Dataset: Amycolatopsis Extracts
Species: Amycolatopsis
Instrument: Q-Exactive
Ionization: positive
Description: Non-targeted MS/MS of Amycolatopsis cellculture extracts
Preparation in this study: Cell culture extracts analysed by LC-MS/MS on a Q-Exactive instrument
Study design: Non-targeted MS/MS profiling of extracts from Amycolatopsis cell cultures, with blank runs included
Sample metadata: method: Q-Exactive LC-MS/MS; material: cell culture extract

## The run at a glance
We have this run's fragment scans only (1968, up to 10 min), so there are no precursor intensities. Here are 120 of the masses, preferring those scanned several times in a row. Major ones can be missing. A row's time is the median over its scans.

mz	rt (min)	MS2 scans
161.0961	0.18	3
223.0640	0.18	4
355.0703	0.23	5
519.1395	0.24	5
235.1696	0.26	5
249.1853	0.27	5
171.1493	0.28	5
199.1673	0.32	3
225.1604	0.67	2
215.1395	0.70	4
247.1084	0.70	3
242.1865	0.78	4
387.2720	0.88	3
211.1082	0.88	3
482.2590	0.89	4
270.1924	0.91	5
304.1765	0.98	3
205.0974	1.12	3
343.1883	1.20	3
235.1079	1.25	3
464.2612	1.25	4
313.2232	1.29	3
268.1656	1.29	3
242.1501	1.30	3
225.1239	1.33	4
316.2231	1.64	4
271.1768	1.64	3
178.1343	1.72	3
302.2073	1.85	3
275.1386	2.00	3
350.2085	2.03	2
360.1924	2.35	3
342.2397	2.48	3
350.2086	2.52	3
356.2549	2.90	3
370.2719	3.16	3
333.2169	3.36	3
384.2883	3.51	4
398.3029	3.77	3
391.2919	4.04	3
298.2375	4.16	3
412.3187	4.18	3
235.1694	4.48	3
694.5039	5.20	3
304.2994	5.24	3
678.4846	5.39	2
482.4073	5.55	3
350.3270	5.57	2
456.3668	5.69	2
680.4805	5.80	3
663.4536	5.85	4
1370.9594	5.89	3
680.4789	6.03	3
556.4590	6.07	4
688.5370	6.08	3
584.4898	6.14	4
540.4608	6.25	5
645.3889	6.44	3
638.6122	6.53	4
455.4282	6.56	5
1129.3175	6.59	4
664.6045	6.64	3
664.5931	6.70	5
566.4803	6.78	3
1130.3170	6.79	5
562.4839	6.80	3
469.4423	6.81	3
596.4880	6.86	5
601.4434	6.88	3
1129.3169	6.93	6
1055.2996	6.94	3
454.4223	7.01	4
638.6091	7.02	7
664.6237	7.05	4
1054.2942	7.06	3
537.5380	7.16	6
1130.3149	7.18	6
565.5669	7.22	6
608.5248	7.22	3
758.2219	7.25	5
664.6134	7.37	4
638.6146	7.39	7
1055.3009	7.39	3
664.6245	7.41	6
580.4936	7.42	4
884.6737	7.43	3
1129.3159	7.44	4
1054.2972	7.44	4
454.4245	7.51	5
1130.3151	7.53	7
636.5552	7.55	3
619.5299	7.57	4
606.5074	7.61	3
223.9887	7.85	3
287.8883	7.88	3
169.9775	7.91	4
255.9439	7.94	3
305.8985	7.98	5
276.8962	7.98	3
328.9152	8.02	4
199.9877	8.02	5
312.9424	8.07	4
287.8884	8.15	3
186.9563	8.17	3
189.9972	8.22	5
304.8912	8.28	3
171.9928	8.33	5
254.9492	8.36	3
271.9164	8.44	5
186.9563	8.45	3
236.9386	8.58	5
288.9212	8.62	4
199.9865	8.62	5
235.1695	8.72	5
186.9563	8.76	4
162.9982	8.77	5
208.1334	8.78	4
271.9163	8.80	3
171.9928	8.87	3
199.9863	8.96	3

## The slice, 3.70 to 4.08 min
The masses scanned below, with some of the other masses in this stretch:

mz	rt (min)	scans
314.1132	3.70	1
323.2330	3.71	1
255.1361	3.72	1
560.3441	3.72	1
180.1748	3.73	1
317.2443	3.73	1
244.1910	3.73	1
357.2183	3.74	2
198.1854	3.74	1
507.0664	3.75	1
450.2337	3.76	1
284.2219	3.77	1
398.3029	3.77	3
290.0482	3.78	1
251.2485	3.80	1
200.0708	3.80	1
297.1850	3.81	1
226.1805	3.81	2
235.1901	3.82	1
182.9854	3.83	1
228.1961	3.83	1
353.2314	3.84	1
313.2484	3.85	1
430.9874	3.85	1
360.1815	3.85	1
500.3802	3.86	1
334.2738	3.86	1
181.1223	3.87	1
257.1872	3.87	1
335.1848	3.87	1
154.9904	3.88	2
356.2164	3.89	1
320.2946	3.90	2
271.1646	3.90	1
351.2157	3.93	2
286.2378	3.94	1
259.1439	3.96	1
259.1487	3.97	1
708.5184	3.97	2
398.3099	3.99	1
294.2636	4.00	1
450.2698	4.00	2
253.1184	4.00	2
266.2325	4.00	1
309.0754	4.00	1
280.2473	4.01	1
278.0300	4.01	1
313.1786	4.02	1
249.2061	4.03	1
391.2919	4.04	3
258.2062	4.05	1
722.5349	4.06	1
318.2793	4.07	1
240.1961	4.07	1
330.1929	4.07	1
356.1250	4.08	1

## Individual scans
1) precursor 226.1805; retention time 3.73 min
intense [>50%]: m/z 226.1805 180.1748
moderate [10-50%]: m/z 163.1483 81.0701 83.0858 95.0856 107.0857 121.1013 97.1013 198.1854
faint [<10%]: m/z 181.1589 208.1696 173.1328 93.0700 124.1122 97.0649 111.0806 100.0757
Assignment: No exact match. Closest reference: Brassylic acid, O=C(O)CCCCCCCCCCCC(=O)O ([M+H-H2O]+ 227.1642), shifted by -0.9840 (+HN -O). That gives C13H24NO2+. Probably O replaced by NH (such as acid to amide); the site is not known. The formula is firmer than the structure.
Fragment ions: 81.0701 C6H9+; 83.0858 C6H11+; 93.0700 C7H9+; 95.0856 C7H11+; 97.0649 C6H9O+; 97.1013 C7H13+; 100.0757 C5H10NO+; 107.0857 C8H11+; 111.0806 C7H11O+; 121.1013 C9H13+; 124.1122 C8H14N+; 163.1483 C12H19+ loss of CH5NO2; 173.1328 C13H17+ loss of 2 H2O + NH3; 180.1748 C12H22N+ loss of CH2O2; 181.1589 C12H21O+ loss of CH3NO; 208.1696 C13H22NO+ loss of H2O; 226.1805 C13H24NO2+ precursor

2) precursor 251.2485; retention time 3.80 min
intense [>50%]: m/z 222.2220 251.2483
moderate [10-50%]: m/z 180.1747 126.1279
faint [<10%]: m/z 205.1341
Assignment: Ion C16H31N2+, likely [M+H]+ of C16H30N2; structure open. (p = 0.90).
Fragment ions: 126.1279 C8H16N+; 180.1747 C12H22N+ loss of C4H9N; 222.2220 C15H28N+ loss of CH3N; 251.2483 C16H31N2+ precursor

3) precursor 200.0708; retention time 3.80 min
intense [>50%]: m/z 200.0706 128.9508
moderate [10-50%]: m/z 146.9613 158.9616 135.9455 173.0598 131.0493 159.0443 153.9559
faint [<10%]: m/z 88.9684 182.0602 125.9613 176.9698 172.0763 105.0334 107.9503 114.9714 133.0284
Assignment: Tentative composition C12H10NO2+. The call may need more than this one scan.

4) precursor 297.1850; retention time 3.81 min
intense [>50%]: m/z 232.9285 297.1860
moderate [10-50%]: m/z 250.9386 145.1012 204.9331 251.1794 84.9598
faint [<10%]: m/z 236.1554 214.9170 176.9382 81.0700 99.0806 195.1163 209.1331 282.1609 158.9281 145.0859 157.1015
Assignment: Ion formula C20H25O2+; adduct and structure open. A better scan would help confirm this. Much of the strong signal is not assigned to this ion.

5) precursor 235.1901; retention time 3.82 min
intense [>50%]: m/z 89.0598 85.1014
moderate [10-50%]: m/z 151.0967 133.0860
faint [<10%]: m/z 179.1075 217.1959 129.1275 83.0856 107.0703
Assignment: Tentatively 2-[2-(2-hexoxyethoxy)ethoxy]ethanol, CCCCCCOCCOCCOCCO (C12H26O4, [M+H]+). (p = 0.54).
Fragment ions: 85.1014 C6H13+; 89.0598 C4H9O2+; 129.1275 C8H17O+; 133.0860 C6H13O3+; 151.0967 C6H15O4+ loss of C6H12
Possible structures for C12H26O4 [M+H]+ (probability): 2-[2-(2-hexoxyethoxy)ethoxy]ethanol, CCCCCCOCCOCCOCCO, p=0.54; 2-[2-[2-(4-methylpentoxy)ethoxy]ethoxy]ethanol, CC(C)CCCOCCOCCOCCO, p=0.11; CCC(C)CCOCCOCCOCCO (in silico), p=0.03; something else, p=0.32

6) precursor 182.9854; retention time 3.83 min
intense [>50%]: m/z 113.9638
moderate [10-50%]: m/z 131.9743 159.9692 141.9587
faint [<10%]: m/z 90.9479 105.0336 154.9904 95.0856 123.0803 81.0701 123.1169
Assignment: Reads as inorganic or metal-containing ion. (p = 0.80)

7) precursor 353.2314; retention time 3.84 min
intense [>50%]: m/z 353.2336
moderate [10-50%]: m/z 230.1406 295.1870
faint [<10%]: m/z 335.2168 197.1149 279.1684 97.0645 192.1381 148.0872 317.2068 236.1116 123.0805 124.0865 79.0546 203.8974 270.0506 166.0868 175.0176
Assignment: Low-mass fragments fit 124.0865 C6H10N3+, 79.0546 C6H7+. Formula: undetermined. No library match.

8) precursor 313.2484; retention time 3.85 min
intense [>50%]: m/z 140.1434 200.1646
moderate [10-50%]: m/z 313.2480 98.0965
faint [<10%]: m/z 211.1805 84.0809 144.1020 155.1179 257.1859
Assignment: Ion formula C17H33N2O3+; adduct and structure open. (p = 0.96).
Fragment ions: 84.0809 C5H10N+; 98.0965 C6H12N+; 140.1434 C9H18N+; 144.1020 C7H14NO2+; 200.1646 C11H22NO2+; 211.1805 C12H23N2O+; 313.2480 C17H33N2O3+ precursor

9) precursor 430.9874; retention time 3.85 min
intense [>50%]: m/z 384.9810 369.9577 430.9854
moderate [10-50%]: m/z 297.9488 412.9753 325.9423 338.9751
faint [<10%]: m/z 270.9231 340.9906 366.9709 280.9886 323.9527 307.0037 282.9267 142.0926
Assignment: Reads as inorganic or metal-containing ion. (p = 0.65)

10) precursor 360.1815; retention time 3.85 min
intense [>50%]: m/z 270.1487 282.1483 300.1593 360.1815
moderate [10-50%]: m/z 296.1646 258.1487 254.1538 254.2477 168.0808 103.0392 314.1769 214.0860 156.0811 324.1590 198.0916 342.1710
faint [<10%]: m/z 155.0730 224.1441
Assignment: Ion C20H26NO5+, likely [M+H]+ of C20H25NO5; structure open. (p = 0.97).
Fragment ions: 103.0392 C4H7O3+; 156.0811 C11H10N+; 168.0808 C12H10N+; 198.0916 C13H12NO+; 214.0860 C13H12NO2+; 224.1441 C16H18N+; 254.1538 C17H20NO+; 258.1487 C16H20NO2+; 270.1487 C17H20NO2+ loss of C3H6O3; 282.1483 C18H20NO2+ loss of C2H6O3; 296.1646 C19H22NO2+ loss of CH2O2 + H2O; 300.1593 C18H22NO3+ loss of C2H4O2; 314.1769 C19H24NO3+ loss of CH2O2; 324.1590 C20H22NO3+ loss of 2 H2O; 342.1710 C20H24NO4+ loss of H2O; 360.1815 C20H26NO5+ precursor

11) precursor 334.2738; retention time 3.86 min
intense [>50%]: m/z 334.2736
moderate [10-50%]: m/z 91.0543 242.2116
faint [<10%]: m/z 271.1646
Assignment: Ion C21H36NO2+, likely [M]+ of C21H36NO2; structure open. (p = 0.94).
Fragment ions: 91.0543 C7H7+; 242.2116 C14H28NO2+ loss of C7H8; 334.2736 C21H36NO2+ precursor
Possible structures for C21H36NO2 [M]+ (probability): C[N+](C)(CCCCCCCCCCCC(=O)O)Cc1ccccc1 (in silico), p=0.23; something else, p=0.77

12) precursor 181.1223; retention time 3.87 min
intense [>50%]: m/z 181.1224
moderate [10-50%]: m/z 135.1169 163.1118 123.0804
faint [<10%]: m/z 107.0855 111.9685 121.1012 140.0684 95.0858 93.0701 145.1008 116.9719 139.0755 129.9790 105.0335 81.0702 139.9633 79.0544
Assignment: Tentatively Dihydroactinidiolide, CC1(C)CCCC2(C)OC(=O)C=C12 (C11H16O2, [M+H]+). (p = 0.58).
Fragment ions: 79.0544 C6H7+; 81.0702 C6H9+; 93.0701 C7H9+ loss of C4H8O2; 95.0858 C7H11+ loss of C4H6O2; 107.0855 C8H11+ loss of C3H6O2; 121.1012 C9H13+ loss of C2H4O2; 123.0804 C8H11O+ loss of C3H6O; 135.1169 C10H15+ loss of CH2O2; 139.0755 C8H11O2+ loss of C3H6; 145.1008 C11H13+ loss of 2 H2O; 163.1118 C11H15O+ loss of H2O; 181.1224 C11H17O2+ precursor
Possible structures for C11H16O2 [M+H]+ (probability): Dihydroactinidiolide, CC1(C)CCCC2(C)OC(=O)C=C12, p=0.58; something else, p=0.42

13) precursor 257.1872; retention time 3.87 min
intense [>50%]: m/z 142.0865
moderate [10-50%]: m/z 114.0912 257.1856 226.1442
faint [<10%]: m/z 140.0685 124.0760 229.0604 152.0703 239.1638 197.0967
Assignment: Precursor loses CH5N to 226.1442. Low-mass fragments fit 142.0865 C7H12NO2+, 124.0760 C7H10NO+. Tentative formulas, best first: C13H25N2O3+ 0.36. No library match.

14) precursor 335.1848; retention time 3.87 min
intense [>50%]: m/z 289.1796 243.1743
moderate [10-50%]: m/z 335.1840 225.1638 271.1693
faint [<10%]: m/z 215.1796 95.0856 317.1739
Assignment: Ion C19H27O5+, likely [M+H]+ of C19H26O5; structure open. (p = 0.93).
Fragment ions: 95.0856 C7H11+; 215.1796 C16H23+; 225.1638 C17H21+; 243.1743 C17H23O+ loss of C2H4O4; 271.1693 C18H23O2+ loss of CH2O2 + H2O; 289.1796 C18H25O3+ loss of CH2O2; 335.1840 C19H27O5+ precursor

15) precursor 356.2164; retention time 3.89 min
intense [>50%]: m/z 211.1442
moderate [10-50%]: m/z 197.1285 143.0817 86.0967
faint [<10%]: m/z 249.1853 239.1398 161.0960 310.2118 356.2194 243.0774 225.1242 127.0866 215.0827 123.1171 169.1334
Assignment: Tentative composition C17H30N3O5+. (p = 0.76).
Fragment ions: 86.0967 C5H12N+; 143.0817 C6H11N2O2+; 161.0960 C11H13O+; 197.1285 C10H17N2O2+; 211.1442 C11H19N2O2+; 225.1242 C11H17N2O3+; 239.1398 C12H19N2O3+; 249.1853 C16H25O2+; 310.2118 C16H28N3O3+ loss of CH2O2; 356.2194 C17H30N3O5+ precursor

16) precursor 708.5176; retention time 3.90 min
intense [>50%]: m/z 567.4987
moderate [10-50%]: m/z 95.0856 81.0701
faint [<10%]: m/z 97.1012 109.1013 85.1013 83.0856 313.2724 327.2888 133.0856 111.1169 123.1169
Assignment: Ion formula C37H75NO9P+; adduct and structure open. (p = 0.96).
Fragment ions: 81.0701 C6H9+; 83.0856 C6H11+; 85.1013 C6H13+; 95.0856 C7H11+; 97.1012 C7H13+; 109.1013 C8H13+; 567.4987 C35H67O5+

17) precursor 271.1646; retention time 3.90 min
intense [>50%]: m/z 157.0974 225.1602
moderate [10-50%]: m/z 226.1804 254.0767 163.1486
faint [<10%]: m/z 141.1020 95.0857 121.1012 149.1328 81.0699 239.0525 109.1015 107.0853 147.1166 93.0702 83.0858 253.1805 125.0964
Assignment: Ion C13H23N2O4+, likely [M+H]+ of C13H22N2O4; structure open. (p = 0.83).
Fragment ions: 95.0857 C7H11+; 121.1012 C9H13+; 141.1020 C7H13N2O+; 149.1328 C11H17+; 157.0974 C7H13N2O2+; 163.1486 C12H19+; 225.1602 C12H21N2O2+ loss of CH2O2

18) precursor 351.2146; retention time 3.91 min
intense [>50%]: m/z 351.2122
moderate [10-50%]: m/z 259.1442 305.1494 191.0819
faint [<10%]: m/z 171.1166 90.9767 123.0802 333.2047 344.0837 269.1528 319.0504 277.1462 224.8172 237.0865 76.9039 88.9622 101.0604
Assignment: Precursor loses H2O to 333.2047. Low-mass fragments fit 171.1166 C13H15+, 101.0604 C5H9O2+. Formula: undetermined. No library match.

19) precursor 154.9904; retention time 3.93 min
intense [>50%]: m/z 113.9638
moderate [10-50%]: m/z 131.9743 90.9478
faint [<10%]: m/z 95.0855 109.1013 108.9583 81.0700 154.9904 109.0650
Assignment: Reads as iron adduct ion (FeC4H7N2O+). (p = 0.92)

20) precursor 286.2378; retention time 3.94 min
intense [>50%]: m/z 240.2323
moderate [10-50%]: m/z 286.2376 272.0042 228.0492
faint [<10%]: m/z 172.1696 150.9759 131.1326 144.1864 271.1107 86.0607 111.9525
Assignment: Ion C16H32NO3+, likely [M+H]+ of C16H31NO3; structure open. (p = 0.78).
Fragment ions: 86.0607 C4H8NO+; 172.1696 C10H22NO+; 240.2323 C15H30NO+ loss of CH2O2; 286.2376 C16H32NO3+ precursor

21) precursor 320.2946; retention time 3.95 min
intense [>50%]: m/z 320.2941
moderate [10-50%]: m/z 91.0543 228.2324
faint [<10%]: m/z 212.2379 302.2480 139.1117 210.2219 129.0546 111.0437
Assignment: Ion C21H38NO+, likely [M]+ of C21H38NO; structure open. (p = 0.92).
Fragment ions: 91.0543 C7H7+; 212.2379 C14H30N+; 228.2324 C14H30NO+ loss of C7H8; 320.2941 C21H38NO+ precursor
Possible structures for C21H38NO [M]+ (probability): benzyl-(12-hydroxydodecyl)-dimethylazanium, C[N+](C)(CCCCCCCCCCCCO)Cc1ccccc1, p=0.48; benzyl-(2-hydroxydodecyl)-dimethylazanium, CCCCCCCCCCC(O)C[N+](C)(C)Cc1ccccc1, p=0.12; benzyl-(11-hydroxydodecyl)-dimethylazanium, CC(O)CCCCCCCCCC[N+](C)(C)Cc1ccccc1, p=0.10; something else, p=0.30

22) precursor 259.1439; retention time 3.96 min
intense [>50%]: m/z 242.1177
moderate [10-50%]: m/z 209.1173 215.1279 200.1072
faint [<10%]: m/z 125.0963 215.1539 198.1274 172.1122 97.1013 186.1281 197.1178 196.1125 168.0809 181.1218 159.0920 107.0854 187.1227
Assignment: Ion formula C15H19N2O2+; adduct and structure open. (p = 1.00).
Fragment ions: 97.1013 C7H13+; 125.0963 C8H13O+; 172.1122 C12H14N+ loss of C3H5NO2; 198.1274 C14H16N+ loss of CH3NO2; 200.1072 C13H14NO+ loss of C2H5NO; 215.1539 C14H19N2+ loss of CO2; 242.1177 C15H16NO2+ loss of NH3

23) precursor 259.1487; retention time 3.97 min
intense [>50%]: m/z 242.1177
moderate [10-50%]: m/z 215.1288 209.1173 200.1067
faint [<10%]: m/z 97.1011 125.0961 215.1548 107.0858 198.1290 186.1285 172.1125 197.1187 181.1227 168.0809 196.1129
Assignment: Low-mass fragments fit 125.0961 C8H13O+, 107.0858 C8H11+, 97.1011 C7H13+. Formula: undetermined. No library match.

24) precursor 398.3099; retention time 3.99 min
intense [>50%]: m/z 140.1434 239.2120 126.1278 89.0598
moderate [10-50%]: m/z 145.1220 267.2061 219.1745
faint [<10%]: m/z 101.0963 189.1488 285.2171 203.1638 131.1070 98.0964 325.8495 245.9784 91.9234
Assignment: Low-mass fragments fit 140.1434 C9H18N+, 131.1070 C7H15O2+, 126.1278 C8H16N+, 101.0963 C6H13O+, 89.0598 C4H9O2+. Formula: undetermined. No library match.

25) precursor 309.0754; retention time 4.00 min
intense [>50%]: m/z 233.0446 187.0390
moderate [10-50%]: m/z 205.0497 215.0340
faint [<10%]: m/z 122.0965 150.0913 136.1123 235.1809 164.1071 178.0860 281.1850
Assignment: Low-mass fragments fit 122.0965 C8H12N+. Tentative formulas, best first: C13H14ClN4O3+ 0.21. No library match.

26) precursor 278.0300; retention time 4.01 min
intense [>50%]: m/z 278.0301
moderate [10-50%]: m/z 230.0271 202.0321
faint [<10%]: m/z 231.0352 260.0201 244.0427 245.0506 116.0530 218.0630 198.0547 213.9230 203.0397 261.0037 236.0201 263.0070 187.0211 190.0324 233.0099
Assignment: Tentative composition C13H12NO2S2+. (p = 0.60).
Fragment ions: 187.0211 C11H7OS+ loss of C2H5NOS; 190.0324 C10H8NOS+ loss of C3H4OS; 198.0547 C12H8NO2+ loss of CH4S2; 202.0321 C11H8NOS+ loss of C2H4OS; 218.0630 C12H12NOS+ loss of COS; 230.0271 C12H8NO2S+ loss of CH4S; 231.0352 C12H9NO2S+•; 236.0201 C11H10NOS2+ loss of C2H2O; 244.0427 C13H10NO2S+ loss of H2S; 245.0506 C13H11NO2S+•; 260.0201 C13H10NOS2+ loss of H2O; 261.0037 C13H9O2S2+ loss of NH3; 278.0301 C13H12NO2S2+ precursor

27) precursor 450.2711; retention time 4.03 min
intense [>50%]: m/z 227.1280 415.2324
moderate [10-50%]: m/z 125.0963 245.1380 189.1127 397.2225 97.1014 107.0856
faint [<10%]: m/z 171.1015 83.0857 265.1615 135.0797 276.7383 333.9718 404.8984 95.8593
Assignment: Tentative composition C21H40NO9+.
Fragment ions: 97.1014 C7H13+; 107.0856 C8H11+; 125.0963 C8H13O+; 171.1015 C9H15O3+; 189.1127 C9H17O4+; 227.1280 C12H19O4+; 245.1380 C12H21O5+; 397.2225 C21H33O7+ loss of 2 H2O + NH3; 415.2324 C21H35O8+ loss of H2O + NH3

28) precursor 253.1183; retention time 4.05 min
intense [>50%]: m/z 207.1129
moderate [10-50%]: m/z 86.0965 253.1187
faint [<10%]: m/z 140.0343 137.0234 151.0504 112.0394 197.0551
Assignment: Ion C12H17N2O4+, likely [M+H]+ of C12H16N2O4; structure open. (p = 1.00).
Fragment ions: 86.0965 C5H12N+; 137.0234 C7H5O3+; 140.0343 C6H6NO3+; 151.0504 C7H7N2O2+; 207.1129 C11H15N2O2+ loss of CH2O2; 253.1187 C12H17N2O4+ precursor
Possible structures for C12H16N2O4 [M+H]+ (probability): CCC(C)C(NC(=O)c1ncccc1O)C(=O)O, p=0.16; something else, p=0.84

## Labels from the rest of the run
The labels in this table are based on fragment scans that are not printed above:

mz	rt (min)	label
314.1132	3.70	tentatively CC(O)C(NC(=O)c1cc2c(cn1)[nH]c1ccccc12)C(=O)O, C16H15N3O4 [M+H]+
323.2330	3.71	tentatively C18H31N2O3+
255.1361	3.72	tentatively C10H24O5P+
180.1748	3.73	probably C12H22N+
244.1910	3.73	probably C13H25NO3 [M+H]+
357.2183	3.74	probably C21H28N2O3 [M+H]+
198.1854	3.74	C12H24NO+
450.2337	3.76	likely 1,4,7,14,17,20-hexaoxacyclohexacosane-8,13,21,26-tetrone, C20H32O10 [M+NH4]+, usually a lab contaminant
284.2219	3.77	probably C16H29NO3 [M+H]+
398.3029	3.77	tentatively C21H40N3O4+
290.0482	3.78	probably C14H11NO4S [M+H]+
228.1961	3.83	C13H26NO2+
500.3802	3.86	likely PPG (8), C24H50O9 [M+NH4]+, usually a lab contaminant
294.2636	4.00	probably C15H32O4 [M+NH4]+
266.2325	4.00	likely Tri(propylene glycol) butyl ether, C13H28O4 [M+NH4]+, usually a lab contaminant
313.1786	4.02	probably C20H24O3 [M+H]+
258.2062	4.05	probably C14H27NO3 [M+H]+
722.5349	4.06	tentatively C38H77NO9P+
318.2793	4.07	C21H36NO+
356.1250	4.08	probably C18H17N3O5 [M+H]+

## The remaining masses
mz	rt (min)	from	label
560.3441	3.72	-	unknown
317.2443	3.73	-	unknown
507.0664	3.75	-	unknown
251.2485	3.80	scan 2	probably C16H30N2 [M+H]+
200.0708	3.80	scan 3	tentatively C12H10NO2+
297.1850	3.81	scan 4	probably C20H25O2+ (the spectrum may be mixed)
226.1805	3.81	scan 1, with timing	probably [M+H-H2O]+ of the molecule that gives 244.1910 (C13H25NO3)
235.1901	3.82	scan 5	tentatively 2-[2-(2-hexoxyethoxy)ethoxy]ethanol, C12H26O4 [M+H]+, usually a lab contaminant
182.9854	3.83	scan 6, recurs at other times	probably an inorganic or metal-containing ion (perhaps background, or a peak's tail)
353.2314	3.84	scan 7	unknown
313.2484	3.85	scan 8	C17H33N2O3+
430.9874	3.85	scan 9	probably an inorganic or metal-containing ion
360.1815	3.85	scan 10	probably C20H25NO5 [M+H]+
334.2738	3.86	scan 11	probably C21H36NO2 [M]+
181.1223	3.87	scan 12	tentatively Dihydroactinidiolide, C11H16O2 [M+H]+
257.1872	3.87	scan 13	unknown
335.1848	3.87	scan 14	probably C19H26O5 [M+H]+
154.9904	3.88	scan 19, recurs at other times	probably an iron adduct ion (perhaps background, or a peak's tail)
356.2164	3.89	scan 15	tentatively C17H30N3O5+
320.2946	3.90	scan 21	probably C21H38NO [M]+
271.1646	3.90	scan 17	probably C13H22N2O4 [M+H]+
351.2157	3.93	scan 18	unknown
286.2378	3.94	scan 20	probably C16H31NO3 [M+H]+
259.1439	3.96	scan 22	C15H19N2O2+
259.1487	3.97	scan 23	unknown
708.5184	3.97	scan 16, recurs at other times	C37H75NO9P+ (perhaps background, or a peak's tail)
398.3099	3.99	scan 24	unknown
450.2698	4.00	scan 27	tentatively C21H40NO9+
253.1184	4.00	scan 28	probably C12H16N2O4 [M+H]+
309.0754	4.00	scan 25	unknown
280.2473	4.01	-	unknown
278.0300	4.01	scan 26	tentatively C13H12NO2S2+
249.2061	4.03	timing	probably [M+H]+ of the molecule that gives 266.2325 (likely Tri(propylene glycol) butyl ether), usually a lab contaminant
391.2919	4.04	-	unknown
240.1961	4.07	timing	probably [M+H-H2O]+ of the molecule that gives 258.2062 (C14H27NO3)
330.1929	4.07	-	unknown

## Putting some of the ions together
- At 3.73 min, 2 masses probably come from one molecule, C13H25NO3: 244.1910 [M+H]+ and 226.1805 [M+H-H2O]+.
- At 4.00 min, 2 masses probably come from one molecule, likely Tri(propylene glycol) butyl ether (C13H28O4), usually a lab contaminant: 266.2325 [M+NH4]+ and 249.2061 [M+H]+.
- At 4.05 min, 2 masses probably come from one molecule, C14H27NO3: 258.2062 [M+H]+ and 240.1961 [M+H-H2O]+.